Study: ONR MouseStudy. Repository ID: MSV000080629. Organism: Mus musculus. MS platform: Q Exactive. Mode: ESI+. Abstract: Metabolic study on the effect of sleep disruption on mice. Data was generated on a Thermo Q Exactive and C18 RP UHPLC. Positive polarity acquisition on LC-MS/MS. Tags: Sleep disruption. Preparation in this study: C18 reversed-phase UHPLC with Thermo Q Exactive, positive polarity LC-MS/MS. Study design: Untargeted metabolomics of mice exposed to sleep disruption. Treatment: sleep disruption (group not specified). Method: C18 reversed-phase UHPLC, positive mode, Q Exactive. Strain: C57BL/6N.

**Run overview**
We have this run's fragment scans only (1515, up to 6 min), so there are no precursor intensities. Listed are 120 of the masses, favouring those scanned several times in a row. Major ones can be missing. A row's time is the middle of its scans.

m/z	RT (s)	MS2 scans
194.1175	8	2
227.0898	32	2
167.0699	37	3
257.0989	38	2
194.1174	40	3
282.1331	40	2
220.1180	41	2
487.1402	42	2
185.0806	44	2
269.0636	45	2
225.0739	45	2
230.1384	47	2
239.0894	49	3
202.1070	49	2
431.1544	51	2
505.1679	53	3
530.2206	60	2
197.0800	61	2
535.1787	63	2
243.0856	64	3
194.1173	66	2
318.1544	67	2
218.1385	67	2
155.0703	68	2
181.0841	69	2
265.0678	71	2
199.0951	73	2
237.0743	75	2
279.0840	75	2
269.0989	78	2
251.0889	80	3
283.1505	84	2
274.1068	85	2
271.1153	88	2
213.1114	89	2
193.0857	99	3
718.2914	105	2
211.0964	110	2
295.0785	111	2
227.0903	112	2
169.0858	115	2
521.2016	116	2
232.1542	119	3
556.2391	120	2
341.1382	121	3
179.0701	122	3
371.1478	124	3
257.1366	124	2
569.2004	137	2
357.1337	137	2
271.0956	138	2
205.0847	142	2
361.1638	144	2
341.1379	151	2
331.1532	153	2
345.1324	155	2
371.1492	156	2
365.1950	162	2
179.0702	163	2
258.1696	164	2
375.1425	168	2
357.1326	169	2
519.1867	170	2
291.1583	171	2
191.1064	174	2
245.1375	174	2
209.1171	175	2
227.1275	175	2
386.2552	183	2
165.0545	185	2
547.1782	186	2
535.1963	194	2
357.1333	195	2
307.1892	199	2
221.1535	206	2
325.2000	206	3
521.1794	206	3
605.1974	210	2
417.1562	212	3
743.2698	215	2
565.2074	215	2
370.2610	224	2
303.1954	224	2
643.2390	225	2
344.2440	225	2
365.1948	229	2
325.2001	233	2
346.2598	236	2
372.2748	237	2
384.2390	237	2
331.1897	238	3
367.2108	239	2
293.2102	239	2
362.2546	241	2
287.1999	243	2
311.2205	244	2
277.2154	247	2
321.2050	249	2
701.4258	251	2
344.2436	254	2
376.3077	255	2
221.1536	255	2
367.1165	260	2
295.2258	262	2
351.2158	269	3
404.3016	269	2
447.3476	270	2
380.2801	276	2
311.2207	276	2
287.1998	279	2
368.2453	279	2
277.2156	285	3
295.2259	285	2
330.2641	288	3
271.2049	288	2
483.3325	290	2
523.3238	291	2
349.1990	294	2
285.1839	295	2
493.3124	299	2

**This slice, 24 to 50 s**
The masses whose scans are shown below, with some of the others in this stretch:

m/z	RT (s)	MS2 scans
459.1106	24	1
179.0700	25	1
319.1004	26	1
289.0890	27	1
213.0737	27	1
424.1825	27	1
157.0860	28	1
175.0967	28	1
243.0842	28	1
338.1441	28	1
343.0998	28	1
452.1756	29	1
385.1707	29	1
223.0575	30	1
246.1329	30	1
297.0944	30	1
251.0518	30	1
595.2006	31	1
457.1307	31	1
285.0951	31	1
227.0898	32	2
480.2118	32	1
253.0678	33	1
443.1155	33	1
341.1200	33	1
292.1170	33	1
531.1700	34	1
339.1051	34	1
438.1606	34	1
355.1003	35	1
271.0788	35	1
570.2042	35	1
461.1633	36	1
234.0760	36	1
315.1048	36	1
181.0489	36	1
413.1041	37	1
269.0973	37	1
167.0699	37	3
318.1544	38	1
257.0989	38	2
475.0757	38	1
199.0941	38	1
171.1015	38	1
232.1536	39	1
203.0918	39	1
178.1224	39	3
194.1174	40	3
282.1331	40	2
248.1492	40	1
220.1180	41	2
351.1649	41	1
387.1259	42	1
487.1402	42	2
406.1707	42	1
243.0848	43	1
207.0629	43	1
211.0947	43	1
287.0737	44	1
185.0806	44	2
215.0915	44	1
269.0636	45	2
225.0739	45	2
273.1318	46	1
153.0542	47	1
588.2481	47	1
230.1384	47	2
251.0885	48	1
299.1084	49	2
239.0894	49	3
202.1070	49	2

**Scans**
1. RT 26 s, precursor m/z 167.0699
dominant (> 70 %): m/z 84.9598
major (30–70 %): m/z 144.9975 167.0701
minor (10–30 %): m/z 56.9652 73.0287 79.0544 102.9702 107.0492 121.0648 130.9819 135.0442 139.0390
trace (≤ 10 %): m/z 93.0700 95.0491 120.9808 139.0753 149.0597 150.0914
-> Ion C9H11O3+, likely [M+H]+ of C9H10O3; structure open. Much of the strong signal is not assigned to this ion.

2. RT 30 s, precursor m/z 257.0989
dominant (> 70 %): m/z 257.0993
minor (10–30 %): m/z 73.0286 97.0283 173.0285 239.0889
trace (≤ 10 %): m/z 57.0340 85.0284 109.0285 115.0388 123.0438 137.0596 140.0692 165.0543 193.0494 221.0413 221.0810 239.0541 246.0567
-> Composition C10H18NaO6+; not identified further. Another ion of the same compound would help confirm this. Confidence 0.95.
Fragment ions:
- 57.0340 C3H5O+
- 73.0286 C3H5O2+
- 85.0284 C4H5O2+
- 97.0283 C5H5O2+
- 109.0285 C6H5O2+
- 115.0388 C5H7O3+
- 123.0438 C7H7O2+
- 165.0543 C9H9O3+
- 239.0889 C10H16NaO5+ loss of H2O
- 257.0993 C10H18NaO6+ precursor

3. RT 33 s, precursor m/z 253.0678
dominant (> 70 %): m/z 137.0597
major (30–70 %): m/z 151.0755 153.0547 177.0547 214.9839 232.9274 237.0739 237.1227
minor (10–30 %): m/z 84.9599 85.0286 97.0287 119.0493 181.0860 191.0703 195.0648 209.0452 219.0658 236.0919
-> Ion formula probably C10H14NaO6+. Confidence 0.59.
Fragment ions:
- 85.0286 C4H5O2+
- 97.0287 C5H5O2+
- 119.0493 C8H7O+
- 151.0755 C9H11O2+
- 153.0547 C8H9O3+
- 177.0547 C10H9O3+
- 195.0648 C10H11O4+

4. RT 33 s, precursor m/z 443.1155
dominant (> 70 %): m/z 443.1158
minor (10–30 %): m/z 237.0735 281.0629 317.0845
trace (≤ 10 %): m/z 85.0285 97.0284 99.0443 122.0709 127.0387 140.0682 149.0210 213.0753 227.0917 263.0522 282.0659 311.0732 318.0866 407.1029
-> Ion C17H24NaO12+, likely [M+Na]+ of C17H24O12; structure open. Confidence 0.99.
Fragment ions:
- 85.0285 C4H5O2+
- 97.0284 C5H5O2+
- 99.0443 C5H7O2+
- 127.0387 C6H7O3+
- 149.0210 C6H6NaO3+
- 213.0753 C10H13O5+
- 227.0917 C11H15O5+
- 237.0735 C10H14NaO5+
- 263.0522 C11H12NaO6+
- 281.0629 C11H14NaO7+
- 311.0732 C12H16NaO8+
- 317.0845 C11H18NaO9+
- 443.1158 C17H24NaO12+ precursor

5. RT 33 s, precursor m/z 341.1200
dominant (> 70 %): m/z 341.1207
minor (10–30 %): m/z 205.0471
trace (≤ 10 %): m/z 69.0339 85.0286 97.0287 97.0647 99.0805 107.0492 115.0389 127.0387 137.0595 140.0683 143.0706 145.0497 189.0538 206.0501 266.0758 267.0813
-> Ion C14H22NaO8+, likely [M+Na]+ of C14H22O8; structure open. Confidence 0.74.
Fragment ions:
- 69.0339 C4H5O+
- 85.0286 C4H5O2+
- 97.0287 C5H5O2+
- 97.0647 C6H9O+
- 99.0805 C6H11O+
- 107.0492 C7H7O+
- 115.0389 C5H7O3+
- 127.0387 C6H7O3+
- 143.0706 C7H11O3+
- 145.0497 C6H9O4+
- 189.0538 C11H9O3+
- 205.0471 C9H10NaO4+
- 266.0758 C11H15NaO6+•
- 341.1207 C14H22NaO8+ precursor

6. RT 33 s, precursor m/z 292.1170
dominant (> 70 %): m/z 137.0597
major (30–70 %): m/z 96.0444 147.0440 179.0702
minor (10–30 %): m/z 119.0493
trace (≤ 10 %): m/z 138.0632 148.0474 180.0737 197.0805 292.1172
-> Ion formula probably C15H18NO5+. Confidence 0.57.
Fragment ions:
- 96.0444 C5H6NO+
- 119.0493 C8H7O+
- 147.0440 C9H7O2+
- 179.0702 C10H11O3+
- 197.0805 C10H13O4+ loss of C5H5NO
- 292.1172 C15H18NO5+ precursor

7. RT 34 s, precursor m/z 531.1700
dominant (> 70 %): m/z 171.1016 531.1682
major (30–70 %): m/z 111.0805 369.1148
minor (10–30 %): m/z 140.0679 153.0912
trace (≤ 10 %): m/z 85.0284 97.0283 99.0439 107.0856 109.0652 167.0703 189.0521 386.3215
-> Ion C21H32NaO14+, likely [M+Na]+ of C21H32O14; structure open. Confidence 0.95.
Fragment ions:
- 85.0284 C4H5O2+
- 97.0283 C5H5O2+
- 99.0439 C5H7O2+
- 107.0856 C8H11+
- 109.0652 C7H9O+
- 111.0805 C7H11O+
- 153.0912 C9H13O2+
- 167.0703 C9H11O3+
- 171.1016 C9H15O3+
- 189.0521 C9H10NaO3+
- 369.1148 C15H22NaO9+
- 531.1682 C21H32NaO14+ precursor

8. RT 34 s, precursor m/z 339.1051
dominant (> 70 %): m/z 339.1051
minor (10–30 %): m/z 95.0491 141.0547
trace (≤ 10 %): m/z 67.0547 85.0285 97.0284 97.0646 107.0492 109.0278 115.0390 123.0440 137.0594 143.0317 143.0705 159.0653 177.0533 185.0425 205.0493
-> Ranked ion formulas (unconfirmed): C14H20NaO8+, score 0.44. Low-mass fragments fit 143.0705 C7H11O3+, 141.0547 C7H9O3+, 115.0390 C5H7O3+, 107.0492 C7H7O+, 85.0285 C4H5O2+, 67.0547 C5H7+.

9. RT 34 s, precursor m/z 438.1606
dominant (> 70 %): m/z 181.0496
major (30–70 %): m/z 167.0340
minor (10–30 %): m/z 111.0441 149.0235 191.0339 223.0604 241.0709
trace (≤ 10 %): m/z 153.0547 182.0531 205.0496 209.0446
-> Elutes with scan 4, and together they fit one molecule, C17H24O12, as [M+Na]+ there and [M+NH4]+ here. That would make the ion C17H28NO12+.
Possible structures for C17H24O12 [M+NH4]+ (probability):
- COC(=O)C1=COC(OC2OC(CO)C(O)C(O)C2O)C(=CCO)C1CC(=O)O, p=15%
- COC(=O)C1=COC(OC2OC(CO)C(O)C(O)C2O)C(C2CO2)C1CC(=O)O, p=11%
- COC(=O)C1=COC(OC2OC(CO)C(O)C(O)C2O)C(=CCO)C1C(=O)OC, p=5%
- other, p=69%
Fragment ions:
- 111.0441 C6H7O2+
- 149.0235 C8H5O3+
- 153.0547 C8H9O3+
- 167.0340 C8H7O4+
- 181.0496 C9H9O4+
- 191.0339 C10H7O4+
- 205.0496 C11H9O4+
- 209.0446 C10H9O5+
- 223.0604 C11H11O5+
- 241.0709 C11H13O6+

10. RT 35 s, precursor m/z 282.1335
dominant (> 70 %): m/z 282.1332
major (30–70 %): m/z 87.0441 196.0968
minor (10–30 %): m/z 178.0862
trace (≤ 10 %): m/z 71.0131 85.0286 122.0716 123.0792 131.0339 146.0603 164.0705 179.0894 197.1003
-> Tentatively Sanfetrinem, COC1CCCC2C1=C(C(=O)O)N1C(=O)C(C(C)O)C21 (C14H19NO5, [M+H]+). Confidence 0.50.
Possible structures for C14H19NO5 [M+H]+ (probability):
- Sanfetrinem, COC1CCCC2C1=C(C(=O)O)N1C(=O)C(C(C)O)C21, p=50%
- COC1CCC2C(=C(C(=O)O)N3C(=O)C(C(C)O)C23)C1, p=8%
- other, p=42%
Fragment ions:
- 71.0131 C3H3O2+
- 85.0286 C4H5O2+
- 87.0441 C4H7O2+
- 131.0339 C5H7O4+
- 146.0603 C9H8NO+
- 164.0705 C9H10NO2+
- 178.0862 C10H12NO2+
- 196.0968 C10H14NO3+ loss of C4H6O2
- 282.1332 C14H20NO5+ precursor

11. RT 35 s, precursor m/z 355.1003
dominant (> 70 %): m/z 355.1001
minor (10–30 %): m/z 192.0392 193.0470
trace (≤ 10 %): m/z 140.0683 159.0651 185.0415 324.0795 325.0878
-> Ion C14H20NaO9+, likely [M+Na]+ of C14H20O9; structure open. Confidence 0.82.
Possible structures for C14H20O9 [M+Na]+ (probability):
- Leonuriside A, COc1cc(O)cc(OC)c1OC1OC(CO)C(O)C(O)C1O, p=8%
- Koaburaside, COc1cc(OC2OC(CO)C(O)C(O)C2O)cc(OC)c1O, p=5%
- other, p=87%
Fragment ions:
- 159.0651 C7H11O4+
- 185.0415 C6H10NaO5+
- 192.0392 C8H9NaO4+•
- 193.0470 C8H10NaO4+
- 325.0878 C13H18NaO8+ loss of CH2O
- 355.1001 C14H20NaO9+ precursor

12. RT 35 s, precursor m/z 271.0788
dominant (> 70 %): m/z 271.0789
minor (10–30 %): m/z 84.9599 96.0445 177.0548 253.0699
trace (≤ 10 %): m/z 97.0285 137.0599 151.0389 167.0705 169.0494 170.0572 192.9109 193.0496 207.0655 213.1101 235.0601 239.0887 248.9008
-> Low-mass fragments fit 97.0285 C5H5O2+, 96.0445 C5H6NO+.

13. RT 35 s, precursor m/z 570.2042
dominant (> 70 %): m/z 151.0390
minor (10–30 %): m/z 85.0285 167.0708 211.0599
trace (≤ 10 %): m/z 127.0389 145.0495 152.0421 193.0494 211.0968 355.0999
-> [M+NH4]+ of C22H32O16; a weak lead is CC=C1C(OC2OC(COC3OC(CO)C(O)C(O)C3O)C(O)C(O)C2O)OC=C(C(=O)O)C1CC(=O)O or something close to it. Confidence 0.51. Likely class: Prenol lipids.
Possible structures for C22H32O16 [M+NH4]+ (probability):
- CC=C1C(OC2OC(COC3OC(CO)C(O)C(O)C3O)C(O)C(O)C2O)OC=C(C(=O)O)C1CC(=O)O, p=12%
- CC=C1C(OC2OC(CO)C(OC3OC(CO)C(O)C(O)C3O)C(O)C2O)OC=C(C(=O)O)C1CC(=O)O, p=8%
- other, p=80%
Fragment ions:
- 85.0285 C4H5O2+
- 127.0389 C6H7O3+
- 145.0495 C6H9O4+
- 151.0390 C8H7O3+
- 167.0708 C9H11O3+
- 193.0494 C10H9O4+
- 211.0599 C10H11O5+
- 211.0968 C11H15O4+

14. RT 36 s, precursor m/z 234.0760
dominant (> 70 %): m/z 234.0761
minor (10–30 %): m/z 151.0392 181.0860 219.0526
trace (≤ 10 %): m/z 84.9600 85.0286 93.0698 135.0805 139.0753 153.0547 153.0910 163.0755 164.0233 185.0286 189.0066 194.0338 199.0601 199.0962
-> Ion formula probably C12H12NO4+. Confidence 0.86.
Possible structures (probability):
- Bergapten, COc1c2ccoc2cc2oc(=O)ccc12 as [M+NH4]+, p=26%
- Casimiroin, COc1cc(=O)n(C)c2c3c(ccc12)OCO3 as [M+H]+, p=4%
- O=C1CCC2Oc3cc4c(cc3CN12)OCO4 as [M+H]+, p=3%
- other, p=67%
Fragment ions:
- 85.0286 C4H5O2+
- 93.0698 C7H9+
- 135.0805 C9H11O+ loss of C3HNO3
- 151.0392 C8H7O3+ loss of C4H5NO
- 153.0547 C8H9O3+ loss of C4H3NO
- 163.0755 C10H11O2+ loss of C2HNO2
- 219.0526 C11H9NO4+•
- 234.0761 C12H12NO4+ precursor

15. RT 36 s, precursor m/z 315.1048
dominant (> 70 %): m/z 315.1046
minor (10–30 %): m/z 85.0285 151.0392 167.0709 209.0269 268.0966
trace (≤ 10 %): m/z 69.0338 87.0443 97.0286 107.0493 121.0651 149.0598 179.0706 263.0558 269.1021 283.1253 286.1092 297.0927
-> Ion formula probably C12H20NaO8+. Confidence 0.71.
Fragment ions:
- 69.0338 C4H5O+
- 85.0285 C4H5O2+
- 87.0443 C4H7O2+
- 97.0286 C5H5O2+
- 107.0493 C7H7O+
- 121.0651 C8H9O+
- 149.0598 C9H9O2+
- 151.0392 C8H7O3+
- 167.0709 C9H11O3+
- 179.0706 C10H11O3+
- 209.0269 C4H10NaO8+
- 315.1046 C12H20NaO8+ precursor

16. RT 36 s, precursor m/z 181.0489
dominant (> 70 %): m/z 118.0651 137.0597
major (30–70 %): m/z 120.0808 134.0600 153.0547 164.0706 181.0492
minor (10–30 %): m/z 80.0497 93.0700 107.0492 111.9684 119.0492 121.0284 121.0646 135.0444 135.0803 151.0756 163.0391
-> Neutral losses: H2O to 163.0391, CO to 153.0547, CH2O2 to 135.0444, C2H4O2 to 121.0284. Low-mass fragments fit 153.0547 C8H9O3+, 118.0651 C8H8N+, 107.0492 C7H7O+, 93.0700 C7H9+.

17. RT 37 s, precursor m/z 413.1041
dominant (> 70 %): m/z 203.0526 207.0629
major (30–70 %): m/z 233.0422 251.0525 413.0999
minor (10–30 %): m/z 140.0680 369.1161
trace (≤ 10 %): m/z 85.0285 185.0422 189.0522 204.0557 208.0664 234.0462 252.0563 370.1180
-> Formula C16H22O11, ion [M+Na]+. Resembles Secologanoside 7-methyl ester (C=CC1C(OC2OC(CO)C(O)C(O)C2O)OC=C(C(=O)O)C1CC(=O)O) but not peak for peak; possibly an isomer. Belongs to Lipids and lipid-like molecules > Prenol lipids.
Fragment ions:
- 185.0422 C6H10NaO5+
- 189.0522 C9H10NaO3+
- 203.0526 C6H12NaO6+
- 207.0629 C9H12NaO4+
- 233.0422 C10H10NaO5+
- 251.0525 C10H12NaO6+
- 369.1161 C15H22NaO9+ loss of CO2

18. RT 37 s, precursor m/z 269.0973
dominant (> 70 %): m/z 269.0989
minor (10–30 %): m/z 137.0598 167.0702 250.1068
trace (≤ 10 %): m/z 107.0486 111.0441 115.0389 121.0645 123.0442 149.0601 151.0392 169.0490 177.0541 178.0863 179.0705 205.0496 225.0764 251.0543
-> Low-mass fragments fit 123.0442 C7H7O2+, 115.0389 C5H7O3+, 111.0441 C6H7O2+.

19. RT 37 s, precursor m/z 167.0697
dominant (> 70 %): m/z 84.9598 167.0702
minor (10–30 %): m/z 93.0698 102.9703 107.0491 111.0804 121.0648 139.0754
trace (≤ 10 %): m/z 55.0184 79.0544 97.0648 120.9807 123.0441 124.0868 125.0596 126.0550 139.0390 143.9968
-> Composition C9H11O3+; not identified further.

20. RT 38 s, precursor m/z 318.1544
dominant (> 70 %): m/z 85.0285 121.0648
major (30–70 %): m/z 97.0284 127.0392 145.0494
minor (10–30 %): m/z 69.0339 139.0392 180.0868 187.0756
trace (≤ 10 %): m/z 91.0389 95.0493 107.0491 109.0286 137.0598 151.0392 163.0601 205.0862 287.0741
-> Composition C14H24NO7+; not identified further. Confidence 1.00. Likely class: Organooxygen compounds.
Fragment ions:
- 69.0339 C4H5O+
- 85.0285 C4H5O2+
- 91.0389 C3H7O3+
- 95.0493 C6H7O+
- 97.0284 C5H5O2+
- 107.0491 C7H7O+
- 109.0286 C6H5O2+
- 121.0648 C8H9O+
- 127.0392 C6H7O3+
- 139.0392 C7H7O3+
- 145.0494 C6H9O4+
- 151.0392 C8H7O3+
- 163.0601 C6H11O5+
- 180.0868 C6H14NO5+
- 187.0756 C12H11O2+
- 205.0862 C12H13O3+

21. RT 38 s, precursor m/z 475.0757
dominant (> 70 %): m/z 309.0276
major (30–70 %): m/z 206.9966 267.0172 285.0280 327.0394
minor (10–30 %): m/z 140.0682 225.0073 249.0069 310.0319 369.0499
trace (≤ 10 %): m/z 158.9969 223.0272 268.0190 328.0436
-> Ranked ion formulas (unconfirmed): C20H21NaO10P+, score 0.11.

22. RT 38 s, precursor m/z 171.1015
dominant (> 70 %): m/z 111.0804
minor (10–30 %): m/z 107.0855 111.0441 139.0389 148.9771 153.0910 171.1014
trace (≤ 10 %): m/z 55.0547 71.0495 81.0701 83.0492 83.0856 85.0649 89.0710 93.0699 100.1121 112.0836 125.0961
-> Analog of 6-[(2Z)-pent-2-en-1-yl]oxan-2-one (CCC=CCC1CCCC(=O)O1); mass difference +1.9793, +O -CH2. Formula C9H14O3, [M+H]+. The scaffold is a hypothesis.
Fragment ions:
- 55.0547 C4H7+
- 71.0495 C4H7O+
- 81.0701 C6H9+ loss of C3H6O3
- 83.0492 C5H7O+ loss of C4H8O2
- 83.0856 C6H11+ loss of C3H4O3
- 85.0649 C5H9O+ loss of C4H6O2
- 93.0699 C7H9+ loss of C2H6O3
- 107.0855 C8H11+ loss of CH2O2 + H2O
- 111.0441 C6H7O2+ loss of C3H8O
- 111.0804 C7H11O+ loss of C2H4O2
- 125.0961 C8H13O+ loss of CH2O2
- 153.0910 C9H13O2+ loss of H2O
- 171.1014 C9H15O3+ precursor

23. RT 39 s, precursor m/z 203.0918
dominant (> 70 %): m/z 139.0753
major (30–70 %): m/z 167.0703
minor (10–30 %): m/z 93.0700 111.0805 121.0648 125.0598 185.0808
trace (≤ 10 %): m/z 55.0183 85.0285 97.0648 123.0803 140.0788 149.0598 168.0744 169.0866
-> Composition C9H15O5+; not identified further. Confidence 1.00.
Fragment ions:
- 55.0183 C3H3O+
- 85.0285 C4H5O2+
- 93.0700 C7H9+
- 97.0648 C6H9O+
- 111.0805 C7H11O+ loss of C2H4O4
- 121.0648 C8H9O+
- 123.0803 C8H11O+ loss of CH4O4
- 125.0598 C7H9O2+ loss of C2H6O3
- 139.0753 C8H11O2+ loss of CH2O2 + H2O
- 149.0598 C9H9O2+ loss of 3 H2O
- 167.0703 C9H11O3+ loss of 2 H2O
- 185.0808 C9H13O4+ loss of H2O

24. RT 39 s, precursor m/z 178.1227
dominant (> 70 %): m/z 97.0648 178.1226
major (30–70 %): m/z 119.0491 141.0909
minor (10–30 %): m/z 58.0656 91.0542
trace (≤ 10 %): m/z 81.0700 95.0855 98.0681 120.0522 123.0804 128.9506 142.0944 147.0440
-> Tentatively trimethyl(phenacyl)azanium, C[N+](C)(C)CC(=O)c1ccccc1 (C11H16NO, [M]+). Confidence 0.69.
Possible structures for C11H16NO [M]+ (probability):
- trimethyl(phenacyl)azanium, C[N+](C)(C)CC(=O)c1ccccc1, p=69%
- other, p=31%
Fragment ions:
- 58.0656 C3H8N+
- 81.0700 C6H9+ loss of C5H7NO
- 91.0542 C7H7+ loss of C4H9NO
- 95.0855 C7H11+ loss of C4H5NO
- 97.0648 C6H9O+ loss of C5H7N
- 119.0491 C8H7O+ loss of C3H9N
- 123.0804 C8H11O+ loss of C3H5N
- 178.1226 C11H16NO+ precursor

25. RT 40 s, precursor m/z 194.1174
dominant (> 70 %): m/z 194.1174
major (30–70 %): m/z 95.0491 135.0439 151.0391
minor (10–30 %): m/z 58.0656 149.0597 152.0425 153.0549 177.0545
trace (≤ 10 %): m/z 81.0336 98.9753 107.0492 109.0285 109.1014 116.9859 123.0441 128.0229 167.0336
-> Composition C11H16NO2+; not identified further. Confidence 0.97.
Possible structures for C11H15NO2 [M+H]+ (probability):
- 2-(3-aminopropyl)-2,3-dihydro-1-benzofuran-5-ol, NCCCC1Cc2cc(O)ccc2O1, p=4%
- 2-(3-aminopropyl)-2,3-dihydro-1-benzofuran-4-ol, NCCCC1Cc2c(O)cccc2O1, p=4%
- 2-(3-aminopropyl)-2,3-dihydro-1-benzofuran-7-ol, NCCCC1Cc2cccc(O)c2O1, p=3%
- other, p=89%
Fragment ions:
- 58.0656 C3H8N+
- 81.0336 C5H5O+
- 95.0491 C6H7O+ loss of C5H9NO
- 107.0492 C7H7O+ loss of C4H9NO
- 109.0285 C6H5O2+ loss of C5H11N
- 109.1014 C8H13+ loss of C3H3NO2
- 123.0441 C7H7O2+ loss of C4H9N
- 135.0439 C8H7O2+ loss of C3H9N
- 149.0597 C9H9O2+ loss of C2H7N
- 194.1174 C11H16NO2+ precursor

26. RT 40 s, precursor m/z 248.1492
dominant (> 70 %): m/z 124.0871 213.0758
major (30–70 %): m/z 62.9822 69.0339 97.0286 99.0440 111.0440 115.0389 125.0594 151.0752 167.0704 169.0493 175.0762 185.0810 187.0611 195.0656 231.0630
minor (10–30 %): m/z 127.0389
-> Composition C11H22NO5+; not identified further. Another ion of the same compound would help confirm this. Confidence 0.95.
Fragment ions:
- 69.0339 C4H5O+
- 97.0286 C5H5O2+
- 99.0440 C5H7O2+
- 111.0440 C6H7O2+
- 115.0389 C5H7O3+
- 125.0594 C7H9O2+
- 127.0389 C6H7O3+
- 151.0752 C9H11O2+
- 167.0704 C9H11O3+
- 185.0810 C9H13O4+

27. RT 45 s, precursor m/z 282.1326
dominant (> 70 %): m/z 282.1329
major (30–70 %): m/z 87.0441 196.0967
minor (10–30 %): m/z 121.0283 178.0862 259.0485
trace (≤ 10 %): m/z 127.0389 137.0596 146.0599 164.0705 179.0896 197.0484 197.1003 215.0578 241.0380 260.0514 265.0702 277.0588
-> Ion C14H20NO5+, likely [M+H]+ of C14H19NO5; structure open. Confidence 0.72.
Possible structures for C14H19NO5 [M+H]+ (probability):
- Sanfetrinem, COC1CCCC2C1=C(C(=O)O)N1C(=O)C(C(C)O)C21, p=52%
- COC1CCC2C(=C(C(=O)O)N3C(=O)C(C(C)O)C23)C1, p=8%
- other, p=40%
Fragment ions:
- 87.0441 C4H7O2+
- 121.0283 C7H5O2+
- 127.0389 C6H7O3+
- 146.0599 C9H8NO+
- 164.0705 C9H10NO2+
- 178.0862 C10H12NO2+
- 196.0967 C10H14NO3+ loss of C4H6O2
- 282.1329 C14H20NO5+ precursor

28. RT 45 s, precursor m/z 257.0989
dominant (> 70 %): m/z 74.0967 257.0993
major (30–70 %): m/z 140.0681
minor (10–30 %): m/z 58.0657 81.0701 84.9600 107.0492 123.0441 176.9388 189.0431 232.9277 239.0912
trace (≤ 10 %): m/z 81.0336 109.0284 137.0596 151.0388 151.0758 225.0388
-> Ion formula probably C10H18NaO6+. Another ion of the same compound would help confirm this. Much of the strong signal is not assigned to this ion.

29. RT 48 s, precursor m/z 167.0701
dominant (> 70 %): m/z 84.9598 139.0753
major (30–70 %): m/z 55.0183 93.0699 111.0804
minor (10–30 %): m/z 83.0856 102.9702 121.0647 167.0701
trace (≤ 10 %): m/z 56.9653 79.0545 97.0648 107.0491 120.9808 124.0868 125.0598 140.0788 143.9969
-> Composition C9H11O3+; not identified further. Confidence 1.00.
Fragment ions:
- 55.0183 C3H3O+
- 79.0545 C6H7+ loss of C3H4O3
- 83.0856 C6H11+ loss of C3O3
- 93.0699 C7H9+ loss of C2H2O3
- 97.0648 C6H9O+ loss of C3H2O2
- 107.0491 C7H7O+ loss of C2H4O2
- 111.0804 C7H11O+ loss of C2O2
- 121.0647 C8H9O+ loss of CH2O2
- 125.0598 C7H9O2+ loss of C2H2O
- 139.0753 C8H11O2+ loss of CO
- 167.0701 C9H11O3+ precursor

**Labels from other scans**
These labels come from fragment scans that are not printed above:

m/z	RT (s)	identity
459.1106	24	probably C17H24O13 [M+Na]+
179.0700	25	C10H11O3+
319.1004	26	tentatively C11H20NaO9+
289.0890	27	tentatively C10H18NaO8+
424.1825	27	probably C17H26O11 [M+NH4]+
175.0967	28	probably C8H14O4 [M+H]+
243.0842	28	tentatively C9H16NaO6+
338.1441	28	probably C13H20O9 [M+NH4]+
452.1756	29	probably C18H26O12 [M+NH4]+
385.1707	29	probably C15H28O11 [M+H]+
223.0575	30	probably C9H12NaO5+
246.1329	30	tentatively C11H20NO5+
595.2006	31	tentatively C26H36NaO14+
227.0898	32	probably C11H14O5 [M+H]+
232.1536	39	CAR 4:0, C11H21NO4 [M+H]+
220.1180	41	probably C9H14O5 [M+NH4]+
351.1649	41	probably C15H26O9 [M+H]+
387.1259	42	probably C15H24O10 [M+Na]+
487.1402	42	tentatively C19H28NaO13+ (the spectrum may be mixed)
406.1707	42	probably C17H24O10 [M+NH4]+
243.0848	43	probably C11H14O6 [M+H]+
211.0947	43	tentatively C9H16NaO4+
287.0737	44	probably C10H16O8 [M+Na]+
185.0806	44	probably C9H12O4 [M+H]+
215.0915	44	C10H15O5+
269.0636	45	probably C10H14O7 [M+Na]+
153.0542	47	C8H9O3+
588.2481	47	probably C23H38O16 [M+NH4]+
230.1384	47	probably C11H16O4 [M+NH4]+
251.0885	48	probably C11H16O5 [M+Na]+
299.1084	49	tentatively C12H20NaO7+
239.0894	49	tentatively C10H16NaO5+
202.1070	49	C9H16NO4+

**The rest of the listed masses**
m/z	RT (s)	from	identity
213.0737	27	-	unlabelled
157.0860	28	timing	probably [M+H-H2O]+ of the molecule that gives 175.0967 (C8H14O4)
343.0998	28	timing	probably [M+Na]+ of the molecule that gives 338.1441 (C13H20O9)
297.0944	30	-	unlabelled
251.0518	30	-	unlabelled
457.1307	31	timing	probably [M+Na]+ of the molecule that gives 452.1756 (C18H26O12)
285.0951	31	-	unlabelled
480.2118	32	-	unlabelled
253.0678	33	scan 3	tentatively C10H14NaO6+
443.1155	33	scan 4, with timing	probably [M+Na]+ of the molecule that gives 438.1606 (C17H24O12)
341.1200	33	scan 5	probably C14H22O8 [M+Na]+
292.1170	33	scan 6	tentatively C15H18NO5+
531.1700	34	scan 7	probably C21H32O14 [M+Na]+
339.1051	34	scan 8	unlabelled
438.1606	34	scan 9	probably C17H24O12 [M+NH4]+
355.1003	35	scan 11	probably C14H20O9 [M+Na]+
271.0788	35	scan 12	unlabelled
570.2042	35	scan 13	tentatively CC=C1C(OC2OC(COC3OC(CO)C(O)C(O)C3O)C(O)C(O)C2O)OC=C(C(=O)O)C1CC(=O)O or an isomer, C22H32O16 [M+NH4]+
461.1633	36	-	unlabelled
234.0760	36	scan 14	tentatively C12H12NO4+
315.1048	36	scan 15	tentatively C12H20NaO8+
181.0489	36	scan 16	unlabelled
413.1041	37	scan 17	tentatively Secologanoside 7-methyl ester or an isomer, C16H22O11 [M+Na]+
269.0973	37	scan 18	unlabelled
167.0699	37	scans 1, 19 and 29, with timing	probably [M+H-2H2O]+ of the molecule that gives 220.1180 (C9H14O5)
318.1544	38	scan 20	C14H24NO7+
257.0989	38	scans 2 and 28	probably C10H18NaO6+
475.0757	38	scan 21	unlabelled
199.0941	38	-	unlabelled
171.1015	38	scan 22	probably C9H14O3 [M+H]+
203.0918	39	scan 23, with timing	probably [M+H]+ of the molecule that gives 220.1180 (C9H14O5)
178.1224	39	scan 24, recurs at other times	tentatively trimethyl(phenacyl)azanium, C11H16NO [M]+ (perhaps background, or a peak's tail)
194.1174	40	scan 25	C11H16NO2+
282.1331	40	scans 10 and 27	tentatively Sanfetrinem, C14H19NO5 [M+H]+
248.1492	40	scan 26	probably C11H22NO5+
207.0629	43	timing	probably [M+Na]+ of the molecule that gives 185.0806 (C9H12O4)
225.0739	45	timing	probably [M+Na]+ of the molecule that gives 220.1180 (C9H14O5)
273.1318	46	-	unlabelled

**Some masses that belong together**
- At 28 s, 2 masses probably come from one molecule, C8H14O4: 175.0967 [M+H]+ and 157.0860 [M+H-H2O]+.
- At 28 s, 2 masses probably come from one molecule, C13H20O9: 338.1441 [M+NH4]+ and 343.0998 [M+Na]+.
- At 29 s, 2 masses probably come from one molecule, C18H26O12: 452.1756 [M+NH4]+ and 457.1307 [M+Na]+.
- At 34 s, 2 masses probably come from one molecule, C17H24O12: 438.1606 [M+NH4]+ and 443.1155 [M+Na]+.
- At 41 s, 4 masses probably come from one molecule, C9H14O5: 220.1180 [M+NH4]+, 203.0918 [M+H]+, 225.0739 [M+Na]+ and 167.0699 [M+H-2H2O]+.
- At 44 s, 2 masses probably come from one molecule, C9H12O4: 185.0806 [M+H]+ and 207.0629 [M+Na]+.